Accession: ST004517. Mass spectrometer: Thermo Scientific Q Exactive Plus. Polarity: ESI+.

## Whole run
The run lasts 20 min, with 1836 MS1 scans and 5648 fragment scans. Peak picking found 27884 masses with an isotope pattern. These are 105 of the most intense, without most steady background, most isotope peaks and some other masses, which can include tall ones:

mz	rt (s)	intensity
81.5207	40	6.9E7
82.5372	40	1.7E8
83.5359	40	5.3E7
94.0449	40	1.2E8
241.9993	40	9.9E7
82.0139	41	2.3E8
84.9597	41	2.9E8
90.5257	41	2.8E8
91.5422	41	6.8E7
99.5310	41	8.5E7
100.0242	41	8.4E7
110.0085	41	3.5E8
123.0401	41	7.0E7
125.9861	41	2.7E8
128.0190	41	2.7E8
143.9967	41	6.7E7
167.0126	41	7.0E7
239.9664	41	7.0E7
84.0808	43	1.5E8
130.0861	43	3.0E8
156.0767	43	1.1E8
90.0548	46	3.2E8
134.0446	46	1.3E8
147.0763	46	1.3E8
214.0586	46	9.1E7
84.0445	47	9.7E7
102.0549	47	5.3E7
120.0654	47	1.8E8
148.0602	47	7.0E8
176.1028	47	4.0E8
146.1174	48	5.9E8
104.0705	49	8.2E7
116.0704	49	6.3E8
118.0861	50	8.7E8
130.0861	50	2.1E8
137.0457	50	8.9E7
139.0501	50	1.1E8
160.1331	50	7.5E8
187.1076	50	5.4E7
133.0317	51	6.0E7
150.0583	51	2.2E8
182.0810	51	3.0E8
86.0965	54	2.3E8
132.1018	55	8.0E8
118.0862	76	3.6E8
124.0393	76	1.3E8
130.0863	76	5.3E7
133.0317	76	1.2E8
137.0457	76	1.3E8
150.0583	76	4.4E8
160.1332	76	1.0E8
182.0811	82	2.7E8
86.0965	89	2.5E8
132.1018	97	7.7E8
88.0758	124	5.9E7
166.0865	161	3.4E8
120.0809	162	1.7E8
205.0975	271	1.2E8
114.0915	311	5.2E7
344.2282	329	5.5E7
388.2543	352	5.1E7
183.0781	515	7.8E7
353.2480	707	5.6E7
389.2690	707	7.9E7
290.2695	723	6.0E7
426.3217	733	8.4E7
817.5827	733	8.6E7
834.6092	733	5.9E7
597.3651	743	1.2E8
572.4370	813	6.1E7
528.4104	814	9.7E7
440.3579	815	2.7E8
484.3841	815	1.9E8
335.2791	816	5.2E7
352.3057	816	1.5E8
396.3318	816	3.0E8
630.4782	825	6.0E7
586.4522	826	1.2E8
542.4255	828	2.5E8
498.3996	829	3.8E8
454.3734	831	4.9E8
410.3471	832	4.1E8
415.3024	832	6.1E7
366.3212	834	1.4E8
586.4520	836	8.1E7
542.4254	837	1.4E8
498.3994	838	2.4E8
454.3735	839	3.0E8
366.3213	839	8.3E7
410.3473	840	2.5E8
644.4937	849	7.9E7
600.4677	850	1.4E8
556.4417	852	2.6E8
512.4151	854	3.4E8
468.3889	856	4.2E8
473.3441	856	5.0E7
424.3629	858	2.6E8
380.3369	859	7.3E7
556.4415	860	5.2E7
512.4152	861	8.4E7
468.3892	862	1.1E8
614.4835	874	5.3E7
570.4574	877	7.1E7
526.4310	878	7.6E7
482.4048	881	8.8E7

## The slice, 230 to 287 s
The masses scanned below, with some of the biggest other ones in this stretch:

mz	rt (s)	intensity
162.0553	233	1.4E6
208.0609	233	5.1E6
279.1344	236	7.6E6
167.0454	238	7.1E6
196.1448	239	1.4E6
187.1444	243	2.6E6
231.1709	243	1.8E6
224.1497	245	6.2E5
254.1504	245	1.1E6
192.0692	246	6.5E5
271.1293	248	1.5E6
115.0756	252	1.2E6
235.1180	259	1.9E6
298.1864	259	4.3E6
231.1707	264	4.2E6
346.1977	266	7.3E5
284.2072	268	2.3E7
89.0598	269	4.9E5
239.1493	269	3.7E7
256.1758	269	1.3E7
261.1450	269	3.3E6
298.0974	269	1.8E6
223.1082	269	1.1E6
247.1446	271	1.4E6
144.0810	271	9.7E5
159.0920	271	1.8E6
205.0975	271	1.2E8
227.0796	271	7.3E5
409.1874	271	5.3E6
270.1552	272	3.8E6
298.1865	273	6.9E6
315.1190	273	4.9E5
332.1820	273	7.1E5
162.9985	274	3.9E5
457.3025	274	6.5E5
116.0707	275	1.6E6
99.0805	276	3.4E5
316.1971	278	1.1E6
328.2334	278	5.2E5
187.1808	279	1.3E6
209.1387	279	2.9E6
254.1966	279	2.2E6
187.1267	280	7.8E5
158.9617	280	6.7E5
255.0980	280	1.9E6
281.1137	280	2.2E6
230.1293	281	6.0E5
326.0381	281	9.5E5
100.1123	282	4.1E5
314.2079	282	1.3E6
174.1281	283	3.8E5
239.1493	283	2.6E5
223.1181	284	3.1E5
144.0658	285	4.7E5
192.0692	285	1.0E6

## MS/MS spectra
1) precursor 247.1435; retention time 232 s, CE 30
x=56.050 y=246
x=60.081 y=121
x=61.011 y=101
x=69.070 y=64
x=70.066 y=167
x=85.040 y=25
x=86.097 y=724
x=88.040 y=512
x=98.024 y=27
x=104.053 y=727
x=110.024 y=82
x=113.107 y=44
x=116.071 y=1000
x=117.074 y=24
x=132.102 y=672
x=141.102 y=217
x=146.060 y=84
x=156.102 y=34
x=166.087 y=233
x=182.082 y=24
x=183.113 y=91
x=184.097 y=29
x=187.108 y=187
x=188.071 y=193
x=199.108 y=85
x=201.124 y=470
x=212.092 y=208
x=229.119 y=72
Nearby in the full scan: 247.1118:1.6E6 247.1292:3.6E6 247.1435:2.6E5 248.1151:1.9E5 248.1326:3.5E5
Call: Tentative composition C14H19N2O2+. The spectrum may be mixed.
Peak formulas, by exact mass:
  m/z 56.050 C3H6N+
  m/z 60.081 C3H10N+
  m/z 69.070 C5H9+
  m/z 70.066 C4H8N+
  m/z 86.097 C5H12N+
  m/z 88.040 C3H6NO2+
  m/z 110.024 C5H4NO2+
  m/z 113.107 C6H13N2+
  m/z 116.071 C5H10NO2+
  m/z 132.102 C6H14NO2+
  m/z 141.102 C7H13N2O+
  m/z 146.060 C9H8NO+
  m/z 166.087 C9H12NO2+
  m/z 183.113 C9H15N2O2+
  m/z 188.071 C11H10NO2+

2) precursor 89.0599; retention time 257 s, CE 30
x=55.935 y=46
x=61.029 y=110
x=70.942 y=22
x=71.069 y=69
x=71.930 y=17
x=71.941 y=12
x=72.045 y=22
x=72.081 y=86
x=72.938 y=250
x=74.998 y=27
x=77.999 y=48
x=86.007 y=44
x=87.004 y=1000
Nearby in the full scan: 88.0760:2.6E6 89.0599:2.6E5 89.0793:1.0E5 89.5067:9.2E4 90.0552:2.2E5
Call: Composition C4H9O2+; not identified further. This scan alone may not settle the call. Some main peaks are unassigned, so the spectrum may be mixed. The spectrum may be mixed.

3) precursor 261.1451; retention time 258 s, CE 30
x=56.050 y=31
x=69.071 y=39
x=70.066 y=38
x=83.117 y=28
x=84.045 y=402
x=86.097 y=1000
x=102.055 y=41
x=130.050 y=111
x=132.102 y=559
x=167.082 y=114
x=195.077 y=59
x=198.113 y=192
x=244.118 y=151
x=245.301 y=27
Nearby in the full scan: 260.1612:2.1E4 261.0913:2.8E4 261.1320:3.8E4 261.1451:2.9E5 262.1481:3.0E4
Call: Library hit: gamma-Glutamylleucine; C11H20N2O5; [M+H]+; CC(C)CC(NC(=O)CCC(N)C(=O)O)C(=O)O. Regioisomers cannot be ruled out by MS2. Class: Carboxylic acids and derivatives.
Peak formulas, by exact mass:
  m/z 56.050 C3H6N+
  m/z 84.045 C4H6NO+
  m/z 86.097 C5H12N+
  m/z 102.055 C4H8NO2+
  m/z 130.050 C5H8NO3+
  m/z 132.102 C6H14NO2+
  m/z 198.113 C10H16NO3+
  m/z 244.118 C11H18NO5+

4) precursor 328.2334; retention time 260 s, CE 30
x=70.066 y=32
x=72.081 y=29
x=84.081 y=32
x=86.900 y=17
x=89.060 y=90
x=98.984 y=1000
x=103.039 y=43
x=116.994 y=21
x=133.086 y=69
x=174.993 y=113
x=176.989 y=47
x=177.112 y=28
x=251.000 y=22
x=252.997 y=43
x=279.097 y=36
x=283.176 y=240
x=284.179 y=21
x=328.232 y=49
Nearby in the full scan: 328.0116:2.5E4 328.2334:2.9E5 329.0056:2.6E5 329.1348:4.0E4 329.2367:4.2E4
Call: Tentative composition C14H34NO7+. This spectrum alone may not be enough to confirm it. Some main peaks are unassigned, so the spectrum may be mixed.

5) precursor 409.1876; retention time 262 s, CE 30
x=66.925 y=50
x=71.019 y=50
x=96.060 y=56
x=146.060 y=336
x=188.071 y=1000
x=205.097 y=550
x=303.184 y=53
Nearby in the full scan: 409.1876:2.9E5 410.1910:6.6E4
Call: Composition C22H25N4O4+; not identified further. Class: Indoles and derivatives.
Peak formulas, by exact mass:
  m/z 146.060 C9H8NO+
  m/z 188.071 C11H10NO2+
  m/z 205.097 C11H13N2O2+

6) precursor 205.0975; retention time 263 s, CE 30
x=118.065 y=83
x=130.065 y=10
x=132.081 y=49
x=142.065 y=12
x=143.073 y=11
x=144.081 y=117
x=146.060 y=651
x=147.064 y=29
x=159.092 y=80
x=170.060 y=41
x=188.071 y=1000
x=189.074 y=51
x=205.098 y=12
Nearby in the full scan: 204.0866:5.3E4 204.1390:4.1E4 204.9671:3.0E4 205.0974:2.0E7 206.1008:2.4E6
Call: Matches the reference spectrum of Tryptophan. Formula C11H12N2O2, ion [M+H]+, structure NC(Cc1c[nH]c2ccccc12)C(=O)O. Alternative with the same formula: O=C(O)CNCc1c[nH]c2ccccc12.
Peak formulas, by exact mass:
  m/z 118.065 C8H8N+
  m/z 130.065 C9H8N+
  m/z 132.081 C9H10N+
  m/z 142.065 C10H8N+
  m/z 144.081 C10H10N+
  m/z 146.060 C9H8NO+
  m/z 159.092 C10H11N2+
  m/z 170.060 C11H8NO+
  m/z 188.071 C11H10NO2+
  m/z 205.098 C11H13N2O2+ precursor

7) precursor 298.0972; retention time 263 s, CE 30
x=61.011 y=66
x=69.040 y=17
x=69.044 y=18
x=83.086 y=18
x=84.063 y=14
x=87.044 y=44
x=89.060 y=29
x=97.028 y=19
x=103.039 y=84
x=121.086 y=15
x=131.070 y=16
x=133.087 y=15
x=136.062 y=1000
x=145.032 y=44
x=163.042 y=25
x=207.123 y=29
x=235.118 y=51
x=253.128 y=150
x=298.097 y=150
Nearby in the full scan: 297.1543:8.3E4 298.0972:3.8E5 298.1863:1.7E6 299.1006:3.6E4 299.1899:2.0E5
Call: [M+H]+ of C11H15N5O3S. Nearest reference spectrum 5'-methylthioadenosine, CSCC1OC(n2cnc3c(N)ncnc32)C(O)C1O; the fit is partial, so an isomer is as likely. Compound class: 5-deoxyribonucleosides.
Peak formulas, by exact mass:
  m/z 61.011 C2H5S+
  m/z 97.028 C5H5O2+
  m/z 136.062 C5H6N5+
  m/z 145.032 C6H9O2S+
  m/z 163.042 C6H11O3S+
  m/z 298.097 C11H16N5O3S+ precursor

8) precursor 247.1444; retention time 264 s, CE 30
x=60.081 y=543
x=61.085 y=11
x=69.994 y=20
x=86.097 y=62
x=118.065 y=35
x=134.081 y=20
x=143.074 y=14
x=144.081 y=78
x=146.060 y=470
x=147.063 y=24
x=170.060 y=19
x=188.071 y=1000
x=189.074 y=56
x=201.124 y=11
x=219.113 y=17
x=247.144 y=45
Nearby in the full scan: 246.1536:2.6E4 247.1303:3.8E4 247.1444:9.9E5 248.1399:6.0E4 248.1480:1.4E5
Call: Hypaphorine, C14H18N2O2, [M+H]+, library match (level 2). SMILES c1[nH]c2ccccc2c1CC(C(=O)[O-])[N+](C)(C)C Regioisomers cannot be ruled out by MS2. (Carboxylic acids and derivatives).
Peak formulas, by exact mass:
  m/z 60.081 C3H10N+ protonated trimethylamine
  m/z 118.065 C8H8N+
  m/z 144.081 C10H10N+
  m/z 146.060 C9H8NO+
  m/z 170.060 C11H8NO+
  m/z 188.071 C11H10NO2+
  m/z 247.144 C14H19N2O2+ precursor

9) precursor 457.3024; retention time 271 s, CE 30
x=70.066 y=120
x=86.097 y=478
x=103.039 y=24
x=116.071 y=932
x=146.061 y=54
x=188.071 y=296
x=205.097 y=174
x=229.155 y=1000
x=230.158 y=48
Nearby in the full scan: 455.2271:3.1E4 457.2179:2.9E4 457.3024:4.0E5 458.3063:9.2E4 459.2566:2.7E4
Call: Composition C22H41N4O6+; not identified further. Class: Carboxylic acids and derivatives.
Peak formulas, by exact mass:
  m/z 70.066 C4H8N+
  m/z 86.097 C5H12N+
  m/z 116.071 C5H10NO2+
  m/z 146.061 C9H8NO+
  m/z 188.071 C11H10NO2+
  m/z 205.097 C11H13N2O2+
  m/z 229.155 C11H21N2O3+

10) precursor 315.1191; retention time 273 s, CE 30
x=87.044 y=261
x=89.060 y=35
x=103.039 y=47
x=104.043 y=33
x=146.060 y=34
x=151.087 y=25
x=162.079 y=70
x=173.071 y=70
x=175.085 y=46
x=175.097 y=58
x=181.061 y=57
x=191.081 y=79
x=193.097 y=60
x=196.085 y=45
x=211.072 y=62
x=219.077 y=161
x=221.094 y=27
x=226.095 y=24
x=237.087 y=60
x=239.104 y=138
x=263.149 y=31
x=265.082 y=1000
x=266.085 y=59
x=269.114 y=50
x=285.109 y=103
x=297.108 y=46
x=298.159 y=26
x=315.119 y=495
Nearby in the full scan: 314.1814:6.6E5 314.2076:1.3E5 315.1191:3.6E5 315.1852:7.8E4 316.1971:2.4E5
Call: C13H19N2O7+; most likely C13H18N2O7 as [M+H]+. No structure assigned. Class: Carboxylic acids and derivatives.
Peak formulas, by exact mass:
  m/z 87.044 C4H7O2+
  m/z 103.039 C4H7O3+
  m/z 173.071 C10H9N2O+
  m/z 175.097 C8H15O4+
  m/z 181.061 C8H9N2O3+
  m/z 191.081 C10H11N2O2+
  m/z 193.097 C10H13N2O2+
  m/z 211.072 C9H11N2O4+
  m/z 219.077 C11H11N2O3+
  m/z 237.087 C11H13N2O4+
  m/z 239.104 C11H15N2O4+
  m/z 265.082 C12H13N2O5+
  m/z 269.114 C12H17N2O5+
  m/z 285.109 C12H17N2O6+
  m/z 297.108 C13H17N2O6+
  m/z 315.119 C13H19N2O7+ precursor
Ranked candidates for C13H18N2O7 [M+H]+:
  COC1=C(NC(CO)C(=O)O)C=C(CO)CC1=NCC(=O)O (in silico) 0.11
  other 0.89

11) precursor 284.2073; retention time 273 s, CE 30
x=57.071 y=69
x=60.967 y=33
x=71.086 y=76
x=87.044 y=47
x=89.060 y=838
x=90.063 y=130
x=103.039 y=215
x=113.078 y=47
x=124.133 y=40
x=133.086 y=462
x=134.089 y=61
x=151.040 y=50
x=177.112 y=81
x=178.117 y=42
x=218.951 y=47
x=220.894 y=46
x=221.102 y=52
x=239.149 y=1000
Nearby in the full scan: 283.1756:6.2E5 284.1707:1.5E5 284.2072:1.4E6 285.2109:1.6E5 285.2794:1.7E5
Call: Tentatively 3,6,9,12,15-Pentaoxaheptadecan-1-ol, CCOCCOCCOCCOCCOCCO (C12H26O6, [M+NH4]+).
Peak formulas, by exact mass:
  m/z 57.071 C4H9+
  m/z 71.086 C5H11+
  m/z 87.044 C4H7O2+
  m/z 89.060 C4H9O2+
  m/z 103.039 C4H7O3+
  m/z 133.086 C6H13O3+
  m/z 239.149 C10H23O6+
Ranked candidates for C12H26O6 [M+NH4]+:
  3,6,9,12,15-Pentaoxaheptadecan-1-ol, CCOCCOCCOCCOCCOCCO 0.52
  other 0.48

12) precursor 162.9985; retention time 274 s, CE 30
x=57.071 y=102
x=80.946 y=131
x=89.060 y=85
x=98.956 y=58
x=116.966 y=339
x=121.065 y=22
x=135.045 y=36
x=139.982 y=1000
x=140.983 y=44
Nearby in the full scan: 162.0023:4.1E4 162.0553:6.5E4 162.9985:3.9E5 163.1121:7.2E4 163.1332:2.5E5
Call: Likely inorganic or metal-containing ion.

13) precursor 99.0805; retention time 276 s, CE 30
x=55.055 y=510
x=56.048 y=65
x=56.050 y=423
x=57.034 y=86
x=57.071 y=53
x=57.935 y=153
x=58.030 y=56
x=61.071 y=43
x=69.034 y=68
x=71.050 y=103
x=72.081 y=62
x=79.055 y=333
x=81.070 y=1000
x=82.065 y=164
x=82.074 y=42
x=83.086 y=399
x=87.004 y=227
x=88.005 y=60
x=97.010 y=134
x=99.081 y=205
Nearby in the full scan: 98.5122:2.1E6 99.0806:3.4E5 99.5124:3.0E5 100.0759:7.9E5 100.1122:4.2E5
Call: C6H11O+; most likely C6H10O as [M+H]+. No structure assigned. The spectrum may be mixed.

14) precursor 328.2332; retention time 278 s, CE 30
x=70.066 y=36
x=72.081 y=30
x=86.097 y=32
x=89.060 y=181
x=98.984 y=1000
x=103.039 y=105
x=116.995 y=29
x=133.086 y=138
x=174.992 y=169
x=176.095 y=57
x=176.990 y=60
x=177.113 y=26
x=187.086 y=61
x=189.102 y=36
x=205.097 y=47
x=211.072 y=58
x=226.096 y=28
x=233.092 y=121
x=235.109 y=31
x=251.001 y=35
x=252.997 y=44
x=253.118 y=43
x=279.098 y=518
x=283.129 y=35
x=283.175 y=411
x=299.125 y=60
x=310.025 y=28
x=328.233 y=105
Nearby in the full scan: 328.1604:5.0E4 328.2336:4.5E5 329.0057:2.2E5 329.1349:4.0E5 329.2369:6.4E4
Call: Tentative composition C14H34NO7+. This spectrum alone may not be enough to confirm it. Some main peaks are unassigned, so the spectrum may be mixed.

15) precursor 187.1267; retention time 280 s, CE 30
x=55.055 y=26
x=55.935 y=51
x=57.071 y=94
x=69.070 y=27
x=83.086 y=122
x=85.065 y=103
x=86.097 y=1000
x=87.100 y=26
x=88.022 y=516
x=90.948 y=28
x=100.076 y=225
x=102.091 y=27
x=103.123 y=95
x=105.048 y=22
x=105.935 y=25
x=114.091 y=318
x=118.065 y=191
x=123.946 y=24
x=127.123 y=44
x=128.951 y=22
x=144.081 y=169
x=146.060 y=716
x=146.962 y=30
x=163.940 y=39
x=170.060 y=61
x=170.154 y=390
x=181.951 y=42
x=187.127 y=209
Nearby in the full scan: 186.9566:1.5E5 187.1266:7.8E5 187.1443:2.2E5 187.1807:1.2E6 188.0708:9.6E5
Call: Composition C9H19N2S+; not identified further. This scan alone may not settle the call. The spectrum may be mixed.

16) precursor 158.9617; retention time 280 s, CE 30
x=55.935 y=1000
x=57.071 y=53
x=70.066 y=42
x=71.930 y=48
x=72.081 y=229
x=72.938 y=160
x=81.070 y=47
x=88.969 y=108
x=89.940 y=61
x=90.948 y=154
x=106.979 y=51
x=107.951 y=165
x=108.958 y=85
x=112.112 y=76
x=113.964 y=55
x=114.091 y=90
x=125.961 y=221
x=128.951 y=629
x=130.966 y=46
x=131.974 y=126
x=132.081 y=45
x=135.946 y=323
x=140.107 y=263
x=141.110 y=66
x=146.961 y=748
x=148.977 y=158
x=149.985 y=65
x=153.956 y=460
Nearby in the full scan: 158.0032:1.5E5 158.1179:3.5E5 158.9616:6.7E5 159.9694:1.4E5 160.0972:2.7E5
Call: Likely salt cluster ion.

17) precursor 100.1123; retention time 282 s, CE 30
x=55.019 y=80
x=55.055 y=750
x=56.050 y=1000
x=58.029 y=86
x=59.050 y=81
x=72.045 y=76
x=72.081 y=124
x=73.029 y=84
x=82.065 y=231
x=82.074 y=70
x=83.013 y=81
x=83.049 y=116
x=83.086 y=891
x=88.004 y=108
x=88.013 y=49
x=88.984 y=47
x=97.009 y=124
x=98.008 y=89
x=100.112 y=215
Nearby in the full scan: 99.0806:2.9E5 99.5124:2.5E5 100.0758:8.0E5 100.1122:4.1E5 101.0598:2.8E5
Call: C6H14N+; most likely C6H13N as [M+H]+. No structure assigned. This scan alone may not settle the call. The spectrum may be mixed.
Peak formulas, by exact mass:
  m/z 55.055 C4H7+
  m/z 56.050 C3H6N+
  m/z 72.081 C4H10N+
  m/z 83.086 C6H11+
  m/z 100.112 C6H14N+ precursor
Ranked candidates for C6H13N [M+H]+:
  Cyclohexylamine, NC1CCCCC1 0.19
  4-Methylpiperidine, CC1CCNCC1 0.08
  Hexamethyleneimine, C1CCCNCC1 0.03
  other 0.70

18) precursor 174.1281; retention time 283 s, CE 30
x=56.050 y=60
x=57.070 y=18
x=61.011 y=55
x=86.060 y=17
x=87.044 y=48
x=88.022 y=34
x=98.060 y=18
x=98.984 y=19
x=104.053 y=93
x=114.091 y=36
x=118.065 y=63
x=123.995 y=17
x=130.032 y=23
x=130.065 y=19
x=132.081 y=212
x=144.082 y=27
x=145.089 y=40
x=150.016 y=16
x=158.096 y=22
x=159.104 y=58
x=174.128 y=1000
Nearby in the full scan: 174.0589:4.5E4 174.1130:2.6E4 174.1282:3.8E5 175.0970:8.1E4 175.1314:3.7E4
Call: Tentatively 2,2,4-Trimethyl-1,2-dihydroquinoline, CC1=CC(C)(C)Nc2ccccc21 (C12H15N, [M+H]+). Class: Quinolines and derivatives.
Peak formulas, by exact mass:
  m/z 56.050 C3H6N+
  m/z 57.070 C4H9+
  m/z 118.065 C8H8N+
  m/z 130.065 C9H8N+
  m/z 132.081 C9H10N+
  m/z 144.082 C10H10N+
  m/z 145.089 C10H11N+•
  m/z 158.096 C11H12N+
  m/z 159.104 C11H13N+•
  m/z 174.128 C12H16N+ precursor
Ranked candidates for C12H15N [M+H]+:
  2,2,4-Trimethyl-1,2-dihydroquinoline, CC1=CC(C)(C)Nc2ccccc21 0.61
  other 0.39

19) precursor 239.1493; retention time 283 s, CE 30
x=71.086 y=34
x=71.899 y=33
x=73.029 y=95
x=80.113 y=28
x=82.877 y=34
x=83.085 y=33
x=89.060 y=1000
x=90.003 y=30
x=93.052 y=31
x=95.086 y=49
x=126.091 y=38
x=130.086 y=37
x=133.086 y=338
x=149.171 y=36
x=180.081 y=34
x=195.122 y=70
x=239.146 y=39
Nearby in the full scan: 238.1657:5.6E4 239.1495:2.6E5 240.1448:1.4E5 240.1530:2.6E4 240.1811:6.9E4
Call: [M+H]+ of C10H22O6, probably pentaethylene glycol, OCCOCCOCCOCCOCCO. Class: Organooxygen compounds.
Peak formulas, by exact mass:
  m/z 73.029 C3H5O2+
  m/z 89.060 C4H9O2+
  m/z 95.086 C7H11+
  m/z 133.086 C6H13O3+
  m/z 195.122 C8H19O5+
  m/z 239.146 C10H23O6+ precursor
Ranked candidates for C10H22O6 [M+H]+:
  pentaethylene glycol, OCCOCCOCCOCCOCCO 0.84
  other 0.16

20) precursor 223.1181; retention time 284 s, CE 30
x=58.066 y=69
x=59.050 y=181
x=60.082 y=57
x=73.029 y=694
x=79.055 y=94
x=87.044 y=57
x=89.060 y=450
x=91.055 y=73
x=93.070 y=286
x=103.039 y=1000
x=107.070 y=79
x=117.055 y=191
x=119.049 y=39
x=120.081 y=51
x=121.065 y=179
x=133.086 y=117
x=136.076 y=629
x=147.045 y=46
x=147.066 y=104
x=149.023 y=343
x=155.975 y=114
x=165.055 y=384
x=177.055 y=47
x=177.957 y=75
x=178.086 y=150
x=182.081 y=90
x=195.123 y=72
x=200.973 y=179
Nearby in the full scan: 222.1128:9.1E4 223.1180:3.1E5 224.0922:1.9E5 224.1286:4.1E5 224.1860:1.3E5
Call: [M+H]+ of C9H18O6, probably 2-[2-[2-(2-hydroxyethoxy)ethoxy]ethoxy]ethyl formate, O=COCCOCCOCCOCCO.
Peak formulas, by exact mass:
  m/z 59.050 C3H7O+
  m/z 73.029 C3H5O2+
  m/z 79.055 C6H7+
  m/z 87.044 C4H7O2+
  m/z 89.060 C4H9O2+
  m/z 91.055 C7H7+
  m/z 93.070 C7H9+
  m/z 103.039 C4H7O3+
  m/z 107.070 C4H11O3+
  m/z 117.055 C5H9O3+
  m/z 121.065 C8H9O+
  m/z 133.086 C6H13O3+
  m/z 147.066 C6H11O4+
  m/z 195.123 C8H19O5+
Ranked candidates for C9H18O6 [M+H]+:
  2-[2-[2-(2-hydroxyethoxy)ethoxy]ethoxy]ethyl formate, O=COCCOCCOCCOCCO 0.71
  other 0.29

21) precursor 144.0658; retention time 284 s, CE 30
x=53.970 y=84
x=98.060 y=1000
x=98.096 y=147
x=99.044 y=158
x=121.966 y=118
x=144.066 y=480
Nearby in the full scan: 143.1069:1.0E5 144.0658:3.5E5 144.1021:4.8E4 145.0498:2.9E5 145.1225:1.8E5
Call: C6H10NO3+; most likely C6H9NO3 as [M+H]+. No structure assigned.
Peak formulas, by exact mass:
  m/z 98.060 C5H8NO+
  m/z 99.044 C5H7O2+
  m/z 144.066 C6H10NO3+ precursor
Ranked candidates for C6H11NO4 [M+H-H2O]+:
  2-Amino-3-methylpentanedioic acid, CC(CC(=O)O)C(N)C(=O)O 0.11
  other 0.89

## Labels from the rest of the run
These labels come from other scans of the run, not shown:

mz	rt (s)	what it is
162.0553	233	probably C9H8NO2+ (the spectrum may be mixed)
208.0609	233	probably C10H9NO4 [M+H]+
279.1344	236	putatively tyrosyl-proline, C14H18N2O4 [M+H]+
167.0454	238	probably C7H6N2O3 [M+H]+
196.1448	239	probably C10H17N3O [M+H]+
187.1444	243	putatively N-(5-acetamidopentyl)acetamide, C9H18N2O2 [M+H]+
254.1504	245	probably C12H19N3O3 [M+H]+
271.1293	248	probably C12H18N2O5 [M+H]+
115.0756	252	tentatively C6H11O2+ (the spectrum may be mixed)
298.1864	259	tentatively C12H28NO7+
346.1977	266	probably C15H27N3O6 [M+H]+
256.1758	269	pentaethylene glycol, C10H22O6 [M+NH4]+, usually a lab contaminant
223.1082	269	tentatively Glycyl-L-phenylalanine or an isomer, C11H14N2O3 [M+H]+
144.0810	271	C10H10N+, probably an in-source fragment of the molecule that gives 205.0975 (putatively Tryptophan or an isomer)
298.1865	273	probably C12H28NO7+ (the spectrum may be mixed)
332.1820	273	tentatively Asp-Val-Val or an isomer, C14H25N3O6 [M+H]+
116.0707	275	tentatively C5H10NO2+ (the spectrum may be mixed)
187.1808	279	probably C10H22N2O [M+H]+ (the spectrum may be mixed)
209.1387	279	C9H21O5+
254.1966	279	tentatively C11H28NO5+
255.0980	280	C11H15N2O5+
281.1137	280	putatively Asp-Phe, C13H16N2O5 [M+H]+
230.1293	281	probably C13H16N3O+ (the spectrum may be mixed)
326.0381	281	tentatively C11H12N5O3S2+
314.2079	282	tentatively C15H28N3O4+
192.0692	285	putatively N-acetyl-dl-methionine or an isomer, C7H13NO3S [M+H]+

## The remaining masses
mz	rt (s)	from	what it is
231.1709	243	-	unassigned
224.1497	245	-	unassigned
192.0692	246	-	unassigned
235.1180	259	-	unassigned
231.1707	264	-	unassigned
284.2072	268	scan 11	tentatively 3,6,9,12,15-Pentaoxaheptadecan-1-ol, C12H26O6 [M+NH4]+, usually a lab contaminant
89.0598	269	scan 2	probably C4H9O2+ (the spectrum may be mixed)
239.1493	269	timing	probably [M+H]+ of the molecule that gives 256.1758 (pentaethylene glycol), usually a lab contaminant
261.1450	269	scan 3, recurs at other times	putatively gamma-Glutamylleucine or an isomer, C11H20N2O5 [M+H]+ (perhaps background, or a peak's tail)
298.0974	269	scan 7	tentatively 5'-methylthioadenosine or an isomer, C11H15N5O3S [M+H]+
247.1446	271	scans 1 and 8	putatively Hypaphorine, C14H18N2O2 [M+H]+
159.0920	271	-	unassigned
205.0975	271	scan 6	putatively Tryptophan or an isomer, C11H12N2O2 [M+H]+
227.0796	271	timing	probably [M+Na]+ of the molecule that gives 205.0975 (putatively Tryptophan or an isomer)
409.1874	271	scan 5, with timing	probably [2M+H]+ of the molecule that gives 205.0975 (putatively Tryptophan or an isomer)
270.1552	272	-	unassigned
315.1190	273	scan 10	probably C13H18N2O7 [M+H]+
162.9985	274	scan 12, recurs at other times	probably an inorganic or metal-containing ion (perhaps background, or a peak's tail)
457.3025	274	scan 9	C22H41N4O6+
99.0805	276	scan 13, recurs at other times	probably C6H10O [M+H]+ (the spectrum may be mixed) (perhaps background, or a peak's tail)
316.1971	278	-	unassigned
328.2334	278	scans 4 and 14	tentatively C14H34NO7+ (the spectrum may be mixed)
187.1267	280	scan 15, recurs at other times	probably C9H19N2S+ (the spectrum may be mixed) (perhaps background, or a peak's tail)
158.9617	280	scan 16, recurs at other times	probably a salt cluster ion (perhaps background, or a peak's tail)
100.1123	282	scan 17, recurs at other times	probably C6H13N [M+H]+ (the spectrum may be mixed) (perhaps background, or a peak's tail)
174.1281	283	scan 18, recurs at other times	tentatively 2,2,4-Trimethyl-1,2-dihydroquinoline, C12H15N [M+H]+, usually a lab contaminant (perhaps background, or a peak's tail)
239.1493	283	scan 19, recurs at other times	likely pentaethylene glycol, C10H22O6 [M+H]+, usually a lab contaminant (perhaps background, or a peak's tail)
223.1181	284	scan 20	likely 2-[2-[2-(2-hydroxyethoxy)ethoxy]ethoxy]ethyl formate, C9H18O6 [M+H]+, usually a lab contaminant
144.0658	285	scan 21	probably C6H9NO3 [M+H]+

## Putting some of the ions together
- At 269 s, 2 masses probably come from one molecule, pentaethylene glycol (C10H22O6), usually a lab contaminant: 256.1758 [M+NH4]+ and 239.1493 [M+H]+.
- At 271 s, 4 masses probably come from one molecule, putatively Tryptophan or an isomer (C11H12N2O2): 205.0975 [M+H]+, 227.0796 [M+Na]+, 409.1874 [2M+H]+ and 144.0810 fragment.